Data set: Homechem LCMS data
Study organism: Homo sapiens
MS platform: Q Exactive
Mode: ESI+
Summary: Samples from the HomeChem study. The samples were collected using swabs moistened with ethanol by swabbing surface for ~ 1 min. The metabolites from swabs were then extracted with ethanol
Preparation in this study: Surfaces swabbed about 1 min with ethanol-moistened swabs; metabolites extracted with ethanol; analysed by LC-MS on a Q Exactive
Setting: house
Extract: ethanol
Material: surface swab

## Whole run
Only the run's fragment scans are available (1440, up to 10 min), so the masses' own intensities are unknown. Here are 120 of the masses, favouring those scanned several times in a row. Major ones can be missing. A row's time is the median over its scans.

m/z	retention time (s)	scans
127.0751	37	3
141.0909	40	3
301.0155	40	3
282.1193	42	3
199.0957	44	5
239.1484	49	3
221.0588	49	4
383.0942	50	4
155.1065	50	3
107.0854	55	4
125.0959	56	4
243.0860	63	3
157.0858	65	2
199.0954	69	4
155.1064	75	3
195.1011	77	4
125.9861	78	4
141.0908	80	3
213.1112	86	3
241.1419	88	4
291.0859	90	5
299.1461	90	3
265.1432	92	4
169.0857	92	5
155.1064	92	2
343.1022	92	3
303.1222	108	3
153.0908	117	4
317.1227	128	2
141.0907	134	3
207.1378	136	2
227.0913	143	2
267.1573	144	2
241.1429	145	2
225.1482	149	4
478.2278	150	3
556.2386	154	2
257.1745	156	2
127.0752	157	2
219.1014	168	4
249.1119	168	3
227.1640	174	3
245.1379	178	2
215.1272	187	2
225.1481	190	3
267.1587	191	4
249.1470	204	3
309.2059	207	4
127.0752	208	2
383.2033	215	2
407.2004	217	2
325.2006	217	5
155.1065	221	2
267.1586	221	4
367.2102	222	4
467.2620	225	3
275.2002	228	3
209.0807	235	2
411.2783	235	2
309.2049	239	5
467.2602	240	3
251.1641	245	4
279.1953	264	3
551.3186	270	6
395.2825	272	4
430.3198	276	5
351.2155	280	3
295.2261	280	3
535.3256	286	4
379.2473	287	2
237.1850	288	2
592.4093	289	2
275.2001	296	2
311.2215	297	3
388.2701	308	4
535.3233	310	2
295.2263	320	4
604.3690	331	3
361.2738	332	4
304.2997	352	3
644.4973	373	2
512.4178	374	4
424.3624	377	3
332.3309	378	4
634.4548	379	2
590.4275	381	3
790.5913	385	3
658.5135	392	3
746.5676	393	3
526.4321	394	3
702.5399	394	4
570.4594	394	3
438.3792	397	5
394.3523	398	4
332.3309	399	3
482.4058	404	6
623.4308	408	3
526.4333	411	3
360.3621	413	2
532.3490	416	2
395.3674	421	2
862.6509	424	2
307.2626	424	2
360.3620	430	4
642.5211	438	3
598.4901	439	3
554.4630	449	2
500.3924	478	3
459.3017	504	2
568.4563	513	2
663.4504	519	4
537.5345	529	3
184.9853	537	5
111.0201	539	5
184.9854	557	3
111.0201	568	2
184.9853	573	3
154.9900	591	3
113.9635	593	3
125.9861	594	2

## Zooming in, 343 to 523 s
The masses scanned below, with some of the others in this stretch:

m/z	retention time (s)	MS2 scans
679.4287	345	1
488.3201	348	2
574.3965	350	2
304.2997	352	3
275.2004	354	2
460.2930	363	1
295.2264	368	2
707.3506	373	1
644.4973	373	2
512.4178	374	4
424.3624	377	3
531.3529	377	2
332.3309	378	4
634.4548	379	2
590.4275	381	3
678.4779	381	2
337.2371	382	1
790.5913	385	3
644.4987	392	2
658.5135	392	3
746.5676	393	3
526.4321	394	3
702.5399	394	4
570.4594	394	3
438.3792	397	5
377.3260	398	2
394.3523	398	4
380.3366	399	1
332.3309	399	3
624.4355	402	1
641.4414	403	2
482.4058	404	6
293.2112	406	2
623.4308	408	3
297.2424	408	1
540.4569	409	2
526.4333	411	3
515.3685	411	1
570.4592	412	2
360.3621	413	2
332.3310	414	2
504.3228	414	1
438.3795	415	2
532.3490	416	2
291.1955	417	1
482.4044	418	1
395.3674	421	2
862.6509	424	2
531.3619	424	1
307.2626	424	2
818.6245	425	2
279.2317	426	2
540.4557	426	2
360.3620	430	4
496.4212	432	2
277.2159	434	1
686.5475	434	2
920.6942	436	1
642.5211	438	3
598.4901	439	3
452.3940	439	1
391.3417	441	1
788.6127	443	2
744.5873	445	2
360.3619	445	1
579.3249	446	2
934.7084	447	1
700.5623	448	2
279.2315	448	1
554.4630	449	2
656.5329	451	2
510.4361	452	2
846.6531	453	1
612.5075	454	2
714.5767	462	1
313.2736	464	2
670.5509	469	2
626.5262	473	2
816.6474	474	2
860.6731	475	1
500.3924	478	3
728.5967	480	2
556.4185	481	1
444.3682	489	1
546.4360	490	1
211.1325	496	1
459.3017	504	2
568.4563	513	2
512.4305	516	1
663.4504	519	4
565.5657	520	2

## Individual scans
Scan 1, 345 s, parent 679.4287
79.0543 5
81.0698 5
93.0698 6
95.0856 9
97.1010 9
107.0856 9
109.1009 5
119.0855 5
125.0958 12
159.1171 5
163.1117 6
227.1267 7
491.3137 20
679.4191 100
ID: Fragments with one fitting formula: 163.1117 C11H15O+, 159.1171 C12H15+, 119.0855 C9H11+, 109.1009 C8H13+, 107.0856 C8H11+, 97.1010 C7H13+, 95.0856 C7H11+, 93.0698 C7H9+, 81.0698 C6H9+, 79.0543 C6H7+. No formula scored well. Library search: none.

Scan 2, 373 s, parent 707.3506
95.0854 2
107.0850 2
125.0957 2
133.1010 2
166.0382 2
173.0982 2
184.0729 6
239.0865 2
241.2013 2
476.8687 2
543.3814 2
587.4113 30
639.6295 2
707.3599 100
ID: Fragments with one fitting formula: 133.1010 C10H13+, 107.0850 C8H11+, 95.0854 C7H11+. No formula scored well. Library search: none.

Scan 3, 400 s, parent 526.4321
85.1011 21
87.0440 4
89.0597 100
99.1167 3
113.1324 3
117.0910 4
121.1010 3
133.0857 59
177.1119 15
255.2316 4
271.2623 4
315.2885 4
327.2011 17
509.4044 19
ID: C27H60NO8+; most likely C27H56O8 as [M+NH4]+. No structure assigned. Estimated probability 0.95. Class: Organooxygen compounds.
Possible structures for C27H56O8 [M+NH4]+ (probability):
- CCCCCCCCCCCCCOCCOCCOCCOCCOCCOCCOCCO, p=19%
- CCCCCCCCCCCC(C)OCCOCCOCCOCCOCCOCCOCCO (in silico), p=10%
- something else, p=71%
Peak formulas, by exact mass:
- 509.4044 C27H57O8+ (loss of NH3)
- 327.2011 C14H31O8+
- 255.2316 C16H31O2+
- 117.0910 C6H13O2+
- 87.0440 C4H7O2+
- 85.1011 C6H13+

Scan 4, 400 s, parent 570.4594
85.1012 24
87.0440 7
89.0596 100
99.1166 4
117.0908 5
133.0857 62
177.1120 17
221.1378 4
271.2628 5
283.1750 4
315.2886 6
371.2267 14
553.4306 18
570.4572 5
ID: Level 3: related to the [M+NH4]+ ion of Polidocanol, CCCCCCCCCCCCOCCOCCOCCOCCOCCOCCOCCOCCOCCO, with -CH2O (-30.0106 Da). Formula C29H60O9, [M+NH4]+. The scaffold is a hypothesis.
Peak formulas, by exact mass:
- 570.4572 precursor
- 553.4306 C29H61O9+ (loss of NH3)
- 371.2267 C16H35O9+
- 283.1750 C12H27O7+
- 271.2628 C17H35O2+
- 221.1378 C10H21O5+
- 177.1120 C8H17O4+
- 133.0857 C6H13O3+
- 117.0908 C6H13O2+
- 99.1166 C7H15+
- 89.0596 C4H9O2+
- 87.0440 C4H7O2+
- 85.1012 C6H13+

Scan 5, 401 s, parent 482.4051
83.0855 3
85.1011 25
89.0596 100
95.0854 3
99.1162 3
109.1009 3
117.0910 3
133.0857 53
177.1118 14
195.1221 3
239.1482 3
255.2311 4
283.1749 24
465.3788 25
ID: C25H56NO7+; most likely C25H52O7 as [M+NH4]+. No structure assigned. Estimated probability 0.98. Class: Organooxygen compounds.
Peak formulas, by exact mass:
- 465.3788 C25H53O7+ (loss of NH3)
- 283.1749 C12H27O7+
- 255.2311 C16H31O2+
- 85.1011 C6H13+

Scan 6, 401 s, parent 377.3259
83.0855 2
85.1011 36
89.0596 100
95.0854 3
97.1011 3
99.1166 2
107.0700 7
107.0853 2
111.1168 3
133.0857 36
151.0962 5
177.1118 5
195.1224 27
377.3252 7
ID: Composition C21H45O5+; not identified further. Estimated probability 1.00. Class: Organooxygen compounds.
Peak formulas, by exact mass:
- 377.3252 precursor
- 195.1224 C8H19O5+
- 151.0962 C6H15O4+
- 107.0700 C4H11O3+
- 85.1011 C6H13+

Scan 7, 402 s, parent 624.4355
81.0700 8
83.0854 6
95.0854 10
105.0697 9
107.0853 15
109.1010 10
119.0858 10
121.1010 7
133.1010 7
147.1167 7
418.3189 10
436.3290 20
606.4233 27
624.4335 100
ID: Composition C39H59O6+; not identified further. The selected precursor is its M+1 isotope peak. Estimated probability 0.91.

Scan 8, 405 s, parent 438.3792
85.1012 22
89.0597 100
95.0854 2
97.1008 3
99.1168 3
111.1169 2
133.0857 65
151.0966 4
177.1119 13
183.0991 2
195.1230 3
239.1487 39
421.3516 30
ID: C23H52NO6+; most likely C23H48O6 as [M+NH4]+. No structure assigned. Estimated probability 0.98.
Peak formulas, by exact mass:
- 421.3516 C23H49O6+ (loss of NH3)
- 239.1487 C10H23O6+
- 85.1012 C6H13+

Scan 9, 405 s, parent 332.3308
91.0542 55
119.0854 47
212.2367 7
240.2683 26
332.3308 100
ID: Ion formula probably C23H42N+. Estimated probability 0.79.
Peak formulas, by exact mass:
- 332.3308 precursor
- 240.2683 C16H34N+ (loss of C7H8)
- 212.2367 C14H30N+
- 119.0854 C9H11+
- 91.0542 C7H7+

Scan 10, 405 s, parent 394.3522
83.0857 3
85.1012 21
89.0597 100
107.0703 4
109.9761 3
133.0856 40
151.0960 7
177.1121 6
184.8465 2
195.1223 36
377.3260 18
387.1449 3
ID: C21H48NO5+; most likely C21H44O5 as [M+NH4]+. No structure assigned. Estimated probability 0.95.
Possible structures for C21H44O5 [M+NH4]+ (probability):
- 2-[2-[2-(2-tridecoxyethoxy)ethoxy]ethoxy]ethanol, CCCCCCCCCCCCCOCCOCCOCCOCCO, p=13%
- 2-[2-[2-(2-tridecan-7-yloxyethoxy)ethoxy]ethoxy]ethanol, CCCCCCC(CCCCCC)OCCOCCOCCOCCO, p=6%
- CCCCCCCCCCCC(C)OCCOCCOCCOCCO (in silico), p=4%
- something else, p=77%
Peak formulas, by exact mass:
- 377.3260 C21H45O5+ (loss of NH3)
- 195.1223 C8H19O5+
- 151.0960 C6H15O4+
- 107.0703 C4H11O3+
- 85.1012 C6H13+

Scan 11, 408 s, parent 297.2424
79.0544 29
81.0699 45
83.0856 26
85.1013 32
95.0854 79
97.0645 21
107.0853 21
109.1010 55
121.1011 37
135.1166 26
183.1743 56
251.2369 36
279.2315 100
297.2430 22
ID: Composition C18H33O3+; not identified further. Estimated probability 1.00.
Peak formulas, by exact mass:
- 297.2430 precursor
- 279.2315 C18H31O2+ (loss of H2O)
- 251.2369 C17H31O+ (loss of CH2O2)
- 183.1743 C12H23O+
- 135.1166 C10H15+
- 121.1011 C9H13+
- 109.1010 C8H13+
- 107.0853 C8H11+
- 97.0645 C6H9O+
- 95.0854 C7H11+
- 85.1013 C6H13+
- 83.0856 C6H11+
- 81.0699 C6H9+
- 79.0544 C6H7+

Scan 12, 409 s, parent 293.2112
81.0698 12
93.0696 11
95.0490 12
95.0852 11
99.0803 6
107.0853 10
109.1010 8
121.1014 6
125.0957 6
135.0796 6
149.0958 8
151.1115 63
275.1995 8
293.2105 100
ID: Composition C18H29O3+; not identified further. Estimated probability 1.00.
Peak formulas, by exact mass:
- 293.2105 precursor
- 275.1995 C18H27O2+ (loss of H2O)
- 151.1115 C10H15O+
- 149.0958 C10H13O+
- 121.1014 C9H13+
- 109.1010 C8H13+
- 107.0853 C8H11+
- 99.0803 C6H11O+
- 95.0852 C7H11+
- 95.0490 C6H7O+
- 93.0696 C7H9+
- 81.0698 C6H9+

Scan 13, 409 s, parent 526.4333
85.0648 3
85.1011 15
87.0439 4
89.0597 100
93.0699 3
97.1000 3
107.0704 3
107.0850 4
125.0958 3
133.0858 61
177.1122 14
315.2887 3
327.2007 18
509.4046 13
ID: C27H60NO8+; most likely C27H56O8 as [M+NH4]+. No structure assigned. Estimated probability 0.96. Class: Organooxygen compounds.
Possible structures for C27H56O8 [M+NH4]+ (probability):
- CCCCCCCCCCCCCOCCOCCOCCOCCOCCOCCOCCO, p=19%
- CCCCCCCCCCCC(C)OCCOCCOCCOCCOCCOCCOCCO (in silico), p=10%
- something else, p=71%
Peak formulas, by exact mass:
- 509.4046 C27H57O8+ (loss of NH3)
- 327.2007 C14H31O8+
- 107.0850 C8H11+
- 85.1011 C6H13+

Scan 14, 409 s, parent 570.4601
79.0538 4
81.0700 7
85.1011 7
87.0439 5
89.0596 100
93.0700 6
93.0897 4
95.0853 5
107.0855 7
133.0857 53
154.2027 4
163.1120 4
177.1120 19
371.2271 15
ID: C29H64NO9+; most likely C29H60O9 as [M+NH4]+. No structure assigned. Estimated probability 0.93.
Possible structures for C29H60O9 [M+NH4]+ (probability):
- CCCCCCCCCCCC(C)OCCOCCOCCOCCOCCOCCOCCOCCO, p=26%
- CCCCCCCCCCCCCOCCOCCOCCOCCOCCOCCOCCOCCO, p=14%
- CCCCCCCCCCC(CC)OCCOCCOCCOCCOCCOCCOCCOCCO (in silico), p=4%
- CCCCCCC(CCCCCC)OCCOCCOCCOCCOCCOCCOCCOCCO (in silico), p=3%
- something else, p=53%
Peak formulas, by exact mass:
- 371.2271 C16H35O9+
- 177.1120 C8H17O4+
- 163.1120 C11H15O+
- 133.0857 C6H13O3+
- 107.0855 C8H11+
- 95.0853 C7H11+
- 93.0700 C7H9+
- 89.0596 C4H9O2+
- 87.0439 C4H7O2+
- 85.1011 C6H13+
- 81.0700 C6H9+

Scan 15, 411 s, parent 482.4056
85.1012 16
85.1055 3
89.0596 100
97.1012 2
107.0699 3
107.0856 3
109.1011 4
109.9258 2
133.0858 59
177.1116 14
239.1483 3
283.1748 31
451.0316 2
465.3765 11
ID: C25H56NO7+; most likely C25H52O7 as [M+NH4]+. No structure assigned. Estimated probability 0.96.
Peak formulas, by exact mass:
- 465.3765 C25H53O7+ (loss of NH3)
- 283.1748 C12H27O7+
- 85.1012 C6H13+

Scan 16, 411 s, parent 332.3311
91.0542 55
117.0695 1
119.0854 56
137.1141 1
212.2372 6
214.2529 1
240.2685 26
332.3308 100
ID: Ion formula probably C23H42N+. Estimated probability 0.79.
Peak formulas, by exact mass:
- 332.3308 precursor
- 240.2685 C16H34N+ (loss of C7H8)
- 212.2372 C14H30N+
- 119.0854 C9H11+
- 91.0542 C7H7+

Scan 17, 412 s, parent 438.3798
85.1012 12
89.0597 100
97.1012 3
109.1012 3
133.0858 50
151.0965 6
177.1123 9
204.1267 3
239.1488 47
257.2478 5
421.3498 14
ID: C23H52NO6+; most likely C23H48O6 as [M+NH4]+. No structure assigned. Estimated probability 0.97. Class: Organooxygen compounds.
Peak formulas, by exact mass:
- 239.1488 C10H23O6+
- 151.0965 C6H15O4+
- 85.1012 C6H13+

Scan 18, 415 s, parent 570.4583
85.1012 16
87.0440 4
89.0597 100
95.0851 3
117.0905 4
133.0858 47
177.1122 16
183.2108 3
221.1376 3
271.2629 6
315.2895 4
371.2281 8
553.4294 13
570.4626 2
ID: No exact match. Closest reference: Polidocanol, CCCCCCCCCCCCOCCOCCOCCOCCOCCOCCOCCOCCOCCO ([M+NH4]+ 600.4681), shifted by -30.0106 (-CH2O). Likely C29H60O9, observed as [M+NH4]+. The link is tentative.
Peak formulas, by exact mass:
- 570.4626 precursor
- 553.4294 C29H61O9+ (loss of NH3)
- 371.2281 C16H35O9+
- 271.2629 C17H35O2+
- 221.1376 C10H21O5+
- 183.2108 C13H27+
- 177.1122 C8H17O4+
- 133.0858 C6H13O3+
- 117.0905 C6H13O2+
- 89.0597 C4H9O2+
- 87.0440 C4H7O2+
- 85.1012 C6H13+

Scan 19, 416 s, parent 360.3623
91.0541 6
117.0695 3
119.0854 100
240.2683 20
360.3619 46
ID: Composition C25H46N+; not identified further. Estimated probability 1.00. Class: Benzene and substituted derivatives.
Peak formulas, by exact mass:
- 360.3619 precursor
- 240.2683 C16H34N+
- 119.0854 C9H11+
- 91.0541 C7H7+

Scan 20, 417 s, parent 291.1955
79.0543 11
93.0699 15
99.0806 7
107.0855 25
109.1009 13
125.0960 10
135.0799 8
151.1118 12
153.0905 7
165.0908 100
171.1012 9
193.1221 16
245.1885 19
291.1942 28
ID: Composition C18H27O3+; not identified further. Estimated probability 1.00.
Peak formulas, by exact mass:
- 291.1942 precursor
- 193.1221 C12H17O2+ (loss of C6H10O)
- 171.1012 C9H15O3+
- 165.0908 C10H13O2+
- 153.0905 C9H13O2+
- 151.1118 C10H15O+
- 109.1009 C8H13+
- 107.0855 C8H11+
- 99.0806 C6H11O+
- 93.0699 C7H9+
- 79.0543 C6H7+

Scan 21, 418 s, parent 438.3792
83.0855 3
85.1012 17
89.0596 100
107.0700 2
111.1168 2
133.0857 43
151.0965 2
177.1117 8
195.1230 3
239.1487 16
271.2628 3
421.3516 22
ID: C23H52NO6+; most likely C23H48O6 as [M+NH4]+. No structure assigned. Estimated probability 0.99.
Peak formulas, by exact mass:
- 421.3516 C23H49O6+ (loss of NH3)
- 239.1487 C10H23O6+
- 85.1012 C6H13+

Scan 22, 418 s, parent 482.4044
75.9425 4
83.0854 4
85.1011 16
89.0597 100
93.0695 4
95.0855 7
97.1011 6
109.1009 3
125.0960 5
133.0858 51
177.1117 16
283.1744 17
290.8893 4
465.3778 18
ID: C25H56NO7+; most likely C25H52O7 as [M+NH4]+. No structure assigned. Estimated probability 0.96. Class: Organooxygen compounds.
Peak formulas, by exact mass:
- 465.3778 C25H53O7+ (loss of NH3)
- 283.1744 C12H27O7+
- 97.1011 C7H13+
- 95.0855 C7H11+
- 93.0695 C7H9+
- 85.1011 C6H13+
- 83.0854 C6H11+

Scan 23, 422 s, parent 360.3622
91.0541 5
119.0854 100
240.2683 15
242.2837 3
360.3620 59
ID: Composition C25H46N+; not identified further. Estimated probability 1.00. Class: Benzene and substituted derivatives.
Peak formulas, by exact mass:
- 360.3620 precursor
- 240.2683 C16H34N+
- 119.0854 C9H11+
- 91.0541 C7H7+

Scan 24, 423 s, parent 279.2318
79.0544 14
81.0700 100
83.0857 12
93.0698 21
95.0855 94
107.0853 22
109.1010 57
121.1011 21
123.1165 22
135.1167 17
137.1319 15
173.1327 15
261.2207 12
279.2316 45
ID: [M+H]+ of C18H30O2. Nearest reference: FA 18:3; the fit is partial. The chain is known only by its carbons and double bonds.
Peak formulas, by exact mass:
- 279.2316 precursor
- 261.2207 C18H29O+ (loss of H2O)
- 137.1319 C10H17+
- 135.1167 C10H15+
- 123.1165 C9H15+
- 121.1011 C9H13+
- 109.1010 C8H13+
- 107.0853 C8H11+
- 95.0855 C7H11+
- 93.0698 C7H9+
- 83.0857 C6H11+
- 81.0700 C6H9+
- 79.0544 C6H7+

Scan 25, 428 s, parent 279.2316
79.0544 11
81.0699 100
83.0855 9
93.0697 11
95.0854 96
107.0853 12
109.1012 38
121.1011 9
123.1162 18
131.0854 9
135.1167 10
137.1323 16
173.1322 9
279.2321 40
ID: [M+H]+ of FA 18:3, C18H30O2; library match, given at the level the spectrum supports. Class: fatty acid.
Peak formulas, by exact mass:
- 279.2321 precursor
- 137.1323 C10H17+
- 135.1167 C10H15+
- 131.0854 C10H11+
- 123.1162 C9H15+
- 121.1011 C9H13+
- 109.1012 C8H13+
- 107.0853 C8H11+
- 95.0854 C7H11+
- 93.0697 C7H9+
- 83.0855 C6H11+
- 81.0699 C6H9+
- 79.0544 C6H7+

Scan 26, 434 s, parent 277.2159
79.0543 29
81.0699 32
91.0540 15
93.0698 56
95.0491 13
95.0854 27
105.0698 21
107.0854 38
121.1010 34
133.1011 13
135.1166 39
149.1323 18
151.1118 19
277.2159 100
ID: Composition C18H29O2+; not identified further. Estimated probability 1.00.
Peak formulas, by exact mass:
- 277.2159 precursor
- 151.1118 C10H15O+
- 149.1323 C11H17+
- 135.1166 C10H15+
- 133.1011 C10H13+
- 121.1010 C9H13+
- 107.0854 C8H11+
- 105.0698 C8H9+
- 95.0854 C7H11+
- 95.0491 C6H7O+
- 93.0698 C7H9+
- 91.0540 C7H7+
- 81.0699 C6H9+
- 79.0543 C6H7+

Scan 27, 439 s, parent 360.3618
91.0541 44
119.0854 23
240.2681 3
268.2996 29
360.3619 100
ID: Cetalkonium, CCCCCCCCCCCCCCCC[N+](C)(C)Cc1ccccc1 or a close isomer (C25H46N, [M]+). Estimated probability 0.96. Class: Benzene and substituted derivatives.
Peak formulas, by exact mass:
- 360.3619 precursor
- 268.2996 C18H38N+ (loss of C7H8)
- 240.2681 C16H34N+
- 119.0854 C9H11+
- 91.0541 C7H7+

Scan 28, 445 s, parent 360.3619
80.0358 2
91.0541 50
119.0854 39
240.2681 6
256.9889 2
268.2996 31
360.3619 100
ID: Cetalkonium, CCCCCCCCCCCCCCCC[N+](C)(C)Cc1ccccc1 or a close isomer (C25H46N, [M]+). Estimated probability 0.95. Class: Benzene and substituted derivatives.
Peak formulas, by exact mass:
- 360.3619 precursor
- 268.2996 C18H38N+ (loss of C7H8)
- 240.2681 C16H34N+
- 119.0854 C9H11+
- 91.0541 C7H7+

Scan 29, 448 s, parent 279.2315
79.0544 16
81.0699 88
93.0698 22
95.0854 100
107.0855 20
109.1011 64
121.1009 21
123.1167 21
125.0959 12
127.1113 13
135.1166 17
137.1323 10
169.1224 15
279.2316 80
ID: Composition C18H31O2+; not identified further. Estimated probability 1.00. Class: Fatty Acyls.
Peak formulas, by exact mass:
- 279.2316 precursor
- 169.1224 C10H17O2+
- 137.1323 C10H17+
- 135.1166 C10H15+
- 127.1113 C8H15O+
- 123.1167 C9H15+
- 121.1009 C9H13+
- 109.1011 C8H13+
- 107.0855 C8H11+
- 95.0854 C7H11+
- 93.0698 C7H9+
- 81.0699 C6H9+
- 79.0544 C6H7+

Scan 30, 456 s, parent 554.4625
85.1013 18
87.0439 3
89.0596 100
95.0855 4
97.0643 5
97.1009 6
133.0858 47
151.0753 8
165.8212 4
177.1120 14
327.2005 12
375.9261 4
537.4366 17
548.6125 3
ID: C29H64NO8+; most likely C29H60O8 as [M+NH4]+. No structure assigned. Estimated probability 0.96.
Possible structures for C29H60O8 [M+NH4]+ (probability):
- CCCCCCCCCCCCCCCOCCOCCOCCOCCOCCOCCOCCO, p=48%
- something else, p=52%
Peak formulas, by exact mass:
- 537.4366 C29H61O8+ (loss of NH3)
- 327.2005 C14H31O8+
- 151.0753 C9H11O2+
- 97.1009 C7H13+
- 97.0643 C6H9O+
- 95.0855 C7H11+
- 85.1013 C6H13+

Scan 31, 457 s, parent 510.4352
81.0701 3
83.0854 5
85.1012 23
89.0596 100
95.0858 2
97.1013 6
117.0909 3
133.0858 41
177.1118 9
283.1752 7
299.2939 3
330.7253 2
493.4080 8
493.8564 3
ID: C27H60NO7+; most likely C27H56O7 as [M+NH4]+. No structure assigned. Estimated probability 0.97. Class: Organooxygen compounds.
Possible structures for C27H56O7 [M+NH4]+ (probability):
- CCCCCCCCCCCCCCCOCCOCCOCCOCCOCCOCCO, p=50%
- something else, p=50%
Peak formulas, by exact mass:
- 493.4080 C27H57O7+ (loss of NH3)
- 283.1752 C12H27O7+
- 97.1013 C7H13+
- 85.1012 C6H13+
- 83.0854 C6H11+

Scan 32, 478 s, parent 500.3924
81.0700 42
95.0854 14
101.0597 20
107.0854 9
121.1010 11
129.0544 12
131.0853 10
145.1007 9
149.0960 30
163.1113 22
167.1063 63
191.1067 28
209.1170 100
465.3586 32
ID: C28H54NO6+; most likely C28H50O6 as [M+NH4]+. No structure assigned. Estimated probability 0.99.
Peak formulas, by exact mass:
- 465.3586 C28H49O5+ (loss of H2O + NH3)
- 209.1170 C12H17O3+
- 191.1067 C12H15O2+
- 167.1063 C10H15O2+
- 163.1113 C11H15O+
- 149.0960 C10H13O+
- 145.1007 C11H13+
- 131.0853 C10H11+
- 129.0544 C6H9O3+
- 121.1010 C9H13+
- 107.0854 C8H11+
- 101.0597 C5H9O2+
- 95.0854 C7H11+
- 81.0700 C6H9+

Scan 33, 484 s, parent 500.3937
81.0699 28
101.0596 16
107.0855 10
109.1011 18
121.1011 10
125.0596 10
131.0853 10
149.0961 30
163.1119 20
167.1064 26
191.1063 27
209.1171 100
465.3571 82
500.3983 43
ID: Composition C28H54NO6+; not identified further. Estimated probability 1.00.
Peak formulas, by exact mass:
- 500.3983 precursor
- 465.3571 C28H49O5+ (loss of H2O + NH3)
- 209.1171 C12H17O3+
- 191.1063 C12H15O2+
- 167.1064 C10H15O2+
- 163.1119 C11H15O+
- 149.0961 C10H13O+
- 131.0853 C10H11+
- 125.0596 C7H9O2+
- 121.1011 C9H13+
- 109.1011 C8H13+
- 107.0855 C8H11+
- 101.0596 C5H9O2+
- 81.0699 C6H9+

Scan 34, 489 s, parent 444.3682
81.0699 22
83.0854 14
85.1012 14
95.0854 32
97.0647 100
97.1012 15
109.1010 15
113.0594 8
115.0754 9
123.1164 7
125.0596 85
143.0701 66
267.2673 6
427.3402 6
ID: C25H50NO5+; most likely C25H46O5 as [M+NH4]+. No structure assigned. Estimated probability 0.99. Class: Fatty Acyls.
Peak formulas, by exact mass:
- 427.3402 C25H47O5+ (loss of NH3)
- 267.2673 C18H35O+
- 143.0701 C7H11O3+
- 125.0596 C7H9O2+
- 123.1164 C9H15+
- 115.0754 C6H11O2+
- 113.0594 C6H9O2+
- 109.1010 C8H13+
- 97.1012 C7H13+
- 97.0647 C6H9O+
- 95.0854 C7H11+
- 85.1012 C6H13+
- 83.0854 C6H11+
- 81.0699 C6H9+

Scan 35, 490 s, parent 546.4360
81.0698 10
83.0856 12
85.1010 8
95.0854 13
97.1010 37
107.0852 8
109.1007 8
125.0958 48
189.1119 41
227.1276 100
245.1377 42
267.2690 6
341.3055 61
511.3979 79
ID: Composition C30H60NO7+; not identified further. Estimated probability 1.00.
Peak formulas, by exact mass:
- 511.3979 C30H55O6+ (loss of H2O + NH3)
- 341.3055 C21H41O3+
- 245.1377 C12H21O5+
- 227.1276 C12H19O4+
- 189.1119 C9H17O4+
- 109.1007 C8H13+
- 107.0852 C8H11+
- 97.1010 C7H13+
- 95.0854 C7H11+
- 85.1010 C6H13+
- 83.0856 C6H11+
- 81.0698 C6H9+

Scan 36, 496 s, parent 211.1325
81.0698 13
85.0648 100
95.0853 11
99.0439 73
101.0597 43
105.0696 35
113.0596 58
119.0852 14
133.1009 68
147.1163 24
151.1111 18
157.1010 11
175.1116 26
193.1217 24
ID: Composition C12H19O3+; not identified further. Estimated probability 1.00.
Peak formulas, by exact mass:
- 193.1217 C12H17O2+ (loss of H2O)
- 175.1116 C12H15O+ (loss of 2 H2O)
- 157.1010 C12H13+ (loss of 3 H2O)
- 151.1111 C10H15O+ (loss of C2H4O2)
- 147.1163 C11H15+ (loss of CH2O2 + H2O)
- 133.1009 C10H13+ (loss of C2H6O3)
- 119.0852 C9H11+ (loss of C3H8O3)
- 113.0596 C6H9O2+ (loss of C6H10O)
- 105.0696 C8H9+
- 101.0597 C5H9O2+
- 99.0439 C5H7O2+
- 95.0853 C7H11+
- 85.0648 C5H9O+
- 81.0698 C6H9+

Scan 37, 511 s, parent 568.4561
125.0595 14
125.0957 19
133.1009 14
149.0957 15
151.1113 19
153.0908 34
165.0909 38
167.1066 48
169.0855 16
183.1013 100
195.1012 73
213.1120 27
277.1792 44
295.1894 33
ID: C33H62NO6+; most likely C33H58O6 as [M+NH4]+. No structure assigned. Estimated probability 0.96.
Peak formulas, by exact mass:
- 295.1894 C17H27O4+
- 277.1792 C17H25O3+
- 213.1120 C11H17O4+
- 195.1012 C11H15O3+
- 183.1013 C10H15O3+
- 169.0855 C9H13O3+
- 167.1066 C10H15O2+
- 165.0909 C10H13O2+
- 153.0908 C9H13O2+
- 151.1113 C10H15O+
- 149.0957 C10H13O+
- 133.1009 C10H13+
- 125.0595 C7H9O2+

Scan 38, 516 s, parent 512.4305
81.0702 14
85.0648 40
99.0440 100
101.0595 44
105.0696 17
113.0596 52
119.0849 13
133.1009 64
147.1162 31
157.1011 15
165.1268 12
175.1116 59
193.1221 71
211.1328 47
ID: Ion formula probably C30H58NO5+. Estimated probability 0.78.
Peak formulas, by exact mass:
- 211.1328 C12H19O3+
- 193.1221 C12H17O2+
- 175.1116 C12H15O+
- 165.1268 C11H17O+
- 157.1011 C12H13+
- 147.1162 C11H15+
- 133.1009 C10H13+
- 119.0849 C9H11+
- 113.0596 C6H9O2+
- 105.0696 C8H9+
- 101.0595 C5H9O2+
- 99.0440 C5H7O2+
- 85.0648 C5H9O+
- 81.0702 C6H9+

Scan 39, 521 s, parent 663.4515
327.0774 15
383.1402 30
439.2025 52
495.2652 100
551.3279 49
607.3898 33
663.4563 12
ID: Putatively Tris(2,4-di-tert-butylphenyl)phosphate (C42H63O4P, [M+H]+): CC(C)(C)c1ccc(OP(=O)(Oc2ccc(C(C)(C)C)cc2C(C)(C)C)Oc2ccc(C(C)(C)C)cc2C(C)(C)C)c(C(C)(C)C)c1 Stereochemistry is not determined. (Organic acids and derivatives > Organic phosphoric acids and derivatives).
Peak formulas, by exact mass:
- 663.4563 precursor
- 607.3898 C38H56O4P+ (loss of C4H8)
- 551.3279 C34H48O4P+
- 495.2652 C30H40O4P+
- 439.2025 C26H32O4P+
- 383.1402 C22H24O4P+

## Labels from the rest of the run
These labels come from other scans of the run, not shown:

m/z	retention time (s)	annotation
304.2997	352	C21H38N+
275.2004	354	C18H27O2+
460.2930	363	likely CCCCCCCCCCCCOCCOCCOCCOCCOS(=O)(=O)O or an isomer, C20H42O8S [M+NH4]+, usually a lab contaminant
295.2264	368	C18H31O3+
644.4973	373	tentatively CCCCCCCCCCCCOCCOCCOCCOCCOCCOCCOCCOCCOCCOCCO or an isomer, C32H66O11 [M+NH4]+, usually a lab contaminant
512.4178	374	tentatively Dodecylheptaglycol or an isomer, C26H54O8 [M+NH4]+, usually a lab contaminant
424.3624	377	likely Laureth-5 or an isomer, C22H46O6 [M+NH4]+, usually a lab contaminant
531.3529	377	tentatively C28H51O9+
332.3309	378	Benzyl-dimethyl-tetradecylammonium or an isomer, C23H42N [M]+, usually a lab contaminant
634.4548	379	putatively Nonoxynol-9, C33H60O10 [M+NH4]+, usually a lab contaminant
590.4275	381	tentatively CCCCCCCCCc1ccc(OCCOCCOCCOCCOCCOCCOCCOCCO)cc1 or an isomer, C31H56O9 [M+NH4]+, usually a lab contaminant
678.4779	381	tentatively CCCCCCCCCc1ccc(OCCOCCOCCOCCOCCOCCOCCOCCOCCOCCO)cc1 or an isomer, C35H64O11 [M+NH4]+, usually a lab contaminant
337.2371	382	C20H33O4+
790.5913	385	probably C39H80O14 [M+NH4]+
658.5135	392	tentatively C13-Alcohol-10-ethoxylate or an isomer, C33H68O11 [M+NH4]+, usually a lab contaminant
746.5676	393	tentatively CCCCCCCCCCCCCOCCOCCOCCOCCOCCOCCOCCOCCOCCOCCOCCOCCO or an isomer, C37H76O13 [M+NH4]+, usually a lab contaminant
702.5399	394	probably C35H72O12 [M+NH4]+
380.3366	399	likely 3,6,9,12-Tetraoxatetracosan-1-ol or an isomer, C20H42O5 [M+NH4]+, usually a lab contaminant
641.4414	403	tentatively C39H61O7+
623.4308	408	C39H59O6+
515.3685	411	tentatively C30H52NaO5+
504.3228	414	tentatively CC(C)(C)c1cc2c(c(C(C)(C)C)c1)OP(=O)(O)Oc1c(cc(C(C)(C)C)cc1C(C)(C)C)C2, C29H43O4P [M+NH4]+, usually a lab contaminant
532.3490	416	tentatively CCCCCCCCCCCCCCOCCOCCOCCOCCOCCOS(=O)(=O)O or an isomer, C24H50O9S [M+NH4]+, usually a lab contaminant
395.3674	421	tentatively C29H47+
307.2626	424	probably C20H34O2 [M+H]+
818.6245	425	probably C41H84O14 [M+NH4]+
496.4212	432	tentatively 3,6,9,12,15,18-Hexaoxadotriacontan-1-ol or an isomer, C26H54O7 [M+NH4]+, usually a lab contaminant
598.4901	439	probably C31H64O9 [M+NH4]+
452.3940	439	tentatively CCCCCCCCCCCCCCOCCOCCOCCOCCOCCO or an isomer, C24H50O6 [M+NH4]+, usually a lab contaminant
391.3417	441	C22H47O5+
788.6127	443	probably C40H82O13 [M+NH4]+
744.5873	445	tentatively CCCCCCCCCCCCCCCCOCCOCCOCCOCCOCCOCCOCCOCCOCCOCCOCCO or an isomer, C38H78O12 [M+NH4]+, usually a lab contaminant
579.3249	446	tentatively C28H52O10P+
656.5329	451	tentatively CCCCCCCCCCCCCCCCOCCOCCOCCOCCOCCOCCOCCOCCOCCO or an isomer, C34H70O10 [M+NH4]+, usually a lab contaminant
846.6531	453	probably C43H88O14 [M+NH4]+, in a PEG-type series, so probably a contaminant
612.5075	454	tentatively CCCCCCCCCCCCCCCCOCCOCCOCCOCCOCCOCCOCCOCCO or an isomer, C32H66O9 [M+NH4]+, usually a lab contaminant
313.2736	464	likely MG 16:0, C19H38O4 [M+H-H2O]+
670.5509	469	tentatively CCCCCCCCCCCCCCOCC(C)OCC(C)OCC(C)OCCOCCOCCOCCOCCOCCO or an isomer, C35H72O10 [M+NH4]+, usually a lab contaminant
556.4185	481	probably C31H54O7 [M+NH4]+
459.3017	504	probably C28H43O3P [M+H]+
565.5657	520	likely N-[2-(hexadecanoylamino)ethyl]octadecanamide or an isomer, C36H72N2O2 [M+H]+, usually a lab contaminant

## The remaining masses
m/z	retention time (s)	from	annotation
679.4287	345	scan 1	unknown
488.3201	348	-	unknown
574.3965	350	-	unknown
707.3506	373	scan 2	unknown
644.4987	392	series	likely a PEG-type polymer or detergent, one of a series 44.026 Da apart in neutral mass
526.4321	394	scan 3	probably C27H56O8 [M+NH4]+, in a PEG-type series, so probably a contaminant
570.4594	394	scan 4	probably C29H60O9 [M+NH4]+, in a PEG-type series, so probably a contaminant
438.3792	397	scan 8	probably C23H48O6 [M+NH4]+, in a PEG-type series, so probably a contaminant
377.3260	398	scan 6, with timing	probably [M+H]+ of the molecule that gives 394.3523 (C21H44O5), in a PEG-type series, so probably a contaminant
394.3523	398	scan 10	probably C21H44O5 [M+NH4]+, in a PEG-type series, so probably a contaminant
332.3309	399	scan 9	tentatively C23H42N+
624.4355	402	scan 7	perhaps an isotope peak of C39H59O6+
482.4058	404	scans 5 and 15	probably C25H52O7 [M+NH4]+, in a PEG-type series, so probably a contaminant
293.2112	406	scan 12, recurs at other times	C18H29O3+ (perhaps background, or a peak's tail)
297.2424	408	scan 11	C18H33O3+
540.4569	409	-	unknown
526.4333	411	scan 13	probably C27H56O8 [M+NH4]+, in a PEG-type series, so probably a contaminant
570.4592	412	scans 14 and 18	probably C29H60O9 [M+NH4]+, in a PEG-type series, so probably a contaminant
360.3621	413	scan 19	C25H46N+
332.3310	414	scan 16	tentatively C23H42N+
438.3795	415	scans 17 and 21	probably C23H48O6 [M+NH4]+, in a PEG-type series, so probably a contaminant
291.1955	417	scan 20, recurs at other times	C18H27O3+ (perhaps background, or a peak's tail)
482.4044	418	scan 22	probably C25H52O7 [M+NH4]+, in a PEG-type series, so probably a contaminant
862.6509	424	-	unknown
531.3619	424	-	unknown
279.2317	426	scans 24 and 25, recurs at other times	putatively FA 18:3, C18H30O2 [M+H]+ (perhaps background, or a peak's tail)
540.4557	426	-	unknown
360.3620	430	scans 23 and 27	Cetalkonium or an isomer, C25H46N [M]+, usually a lab contaminant
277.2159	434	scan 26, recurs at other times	C18H29O2+ (perhaps background, or a peak's tail)
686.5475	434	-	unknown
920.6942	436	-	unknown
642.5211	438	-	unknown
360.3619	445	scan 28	Cetalkonium or an isomer, C25H46N [M]+, usually a lab contaminant
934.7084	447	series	likely a PEG-type polymer or detergent, one of a series 44.026 Da apart in neutral mass
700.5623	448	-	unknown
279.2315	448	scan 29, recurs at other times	C18H31O2+ (perhaps background, or a peak's tail)
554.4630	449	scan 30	probably C29H60O8 [M+NH4]+
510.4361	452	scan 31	probably C27H56O7 [M+NH4]+
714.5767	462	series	likely a PEG-type polymer or detergent, one of a series 44.026 Da apart in neutral mass
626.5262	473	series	likely a PEG-type polymer or detergent, one of a series 44.026 Da apart in neutral mass
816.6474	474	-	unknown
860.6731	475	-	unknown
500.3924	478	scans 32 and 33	probably C28H50O6 [M+NH4]+
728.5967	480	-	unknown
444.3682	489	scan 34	probably C25H46O5 [M+NH4]+
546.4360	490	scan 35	C30H60NO7+
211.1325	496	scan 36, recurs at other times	C12H19O3+ (perhaps background, or a peak's tail)
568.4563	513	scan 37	probably C33H58O6 [M+NH4]+
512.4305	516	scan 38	tentatively C30H58NO5+
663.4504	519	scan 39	putatively Tris(2,4-di-tert-butylphenyl)phosphate, C42H63O4P [M+H]+, usually a lab contaminant

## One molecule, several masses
- At 398 s, 2 masses probably come from one molecule, C21H44O5, in a PEG-type series, so probably a contaminant: 394.3523 [M+NH4]+ and 377.3260 [M+H]+.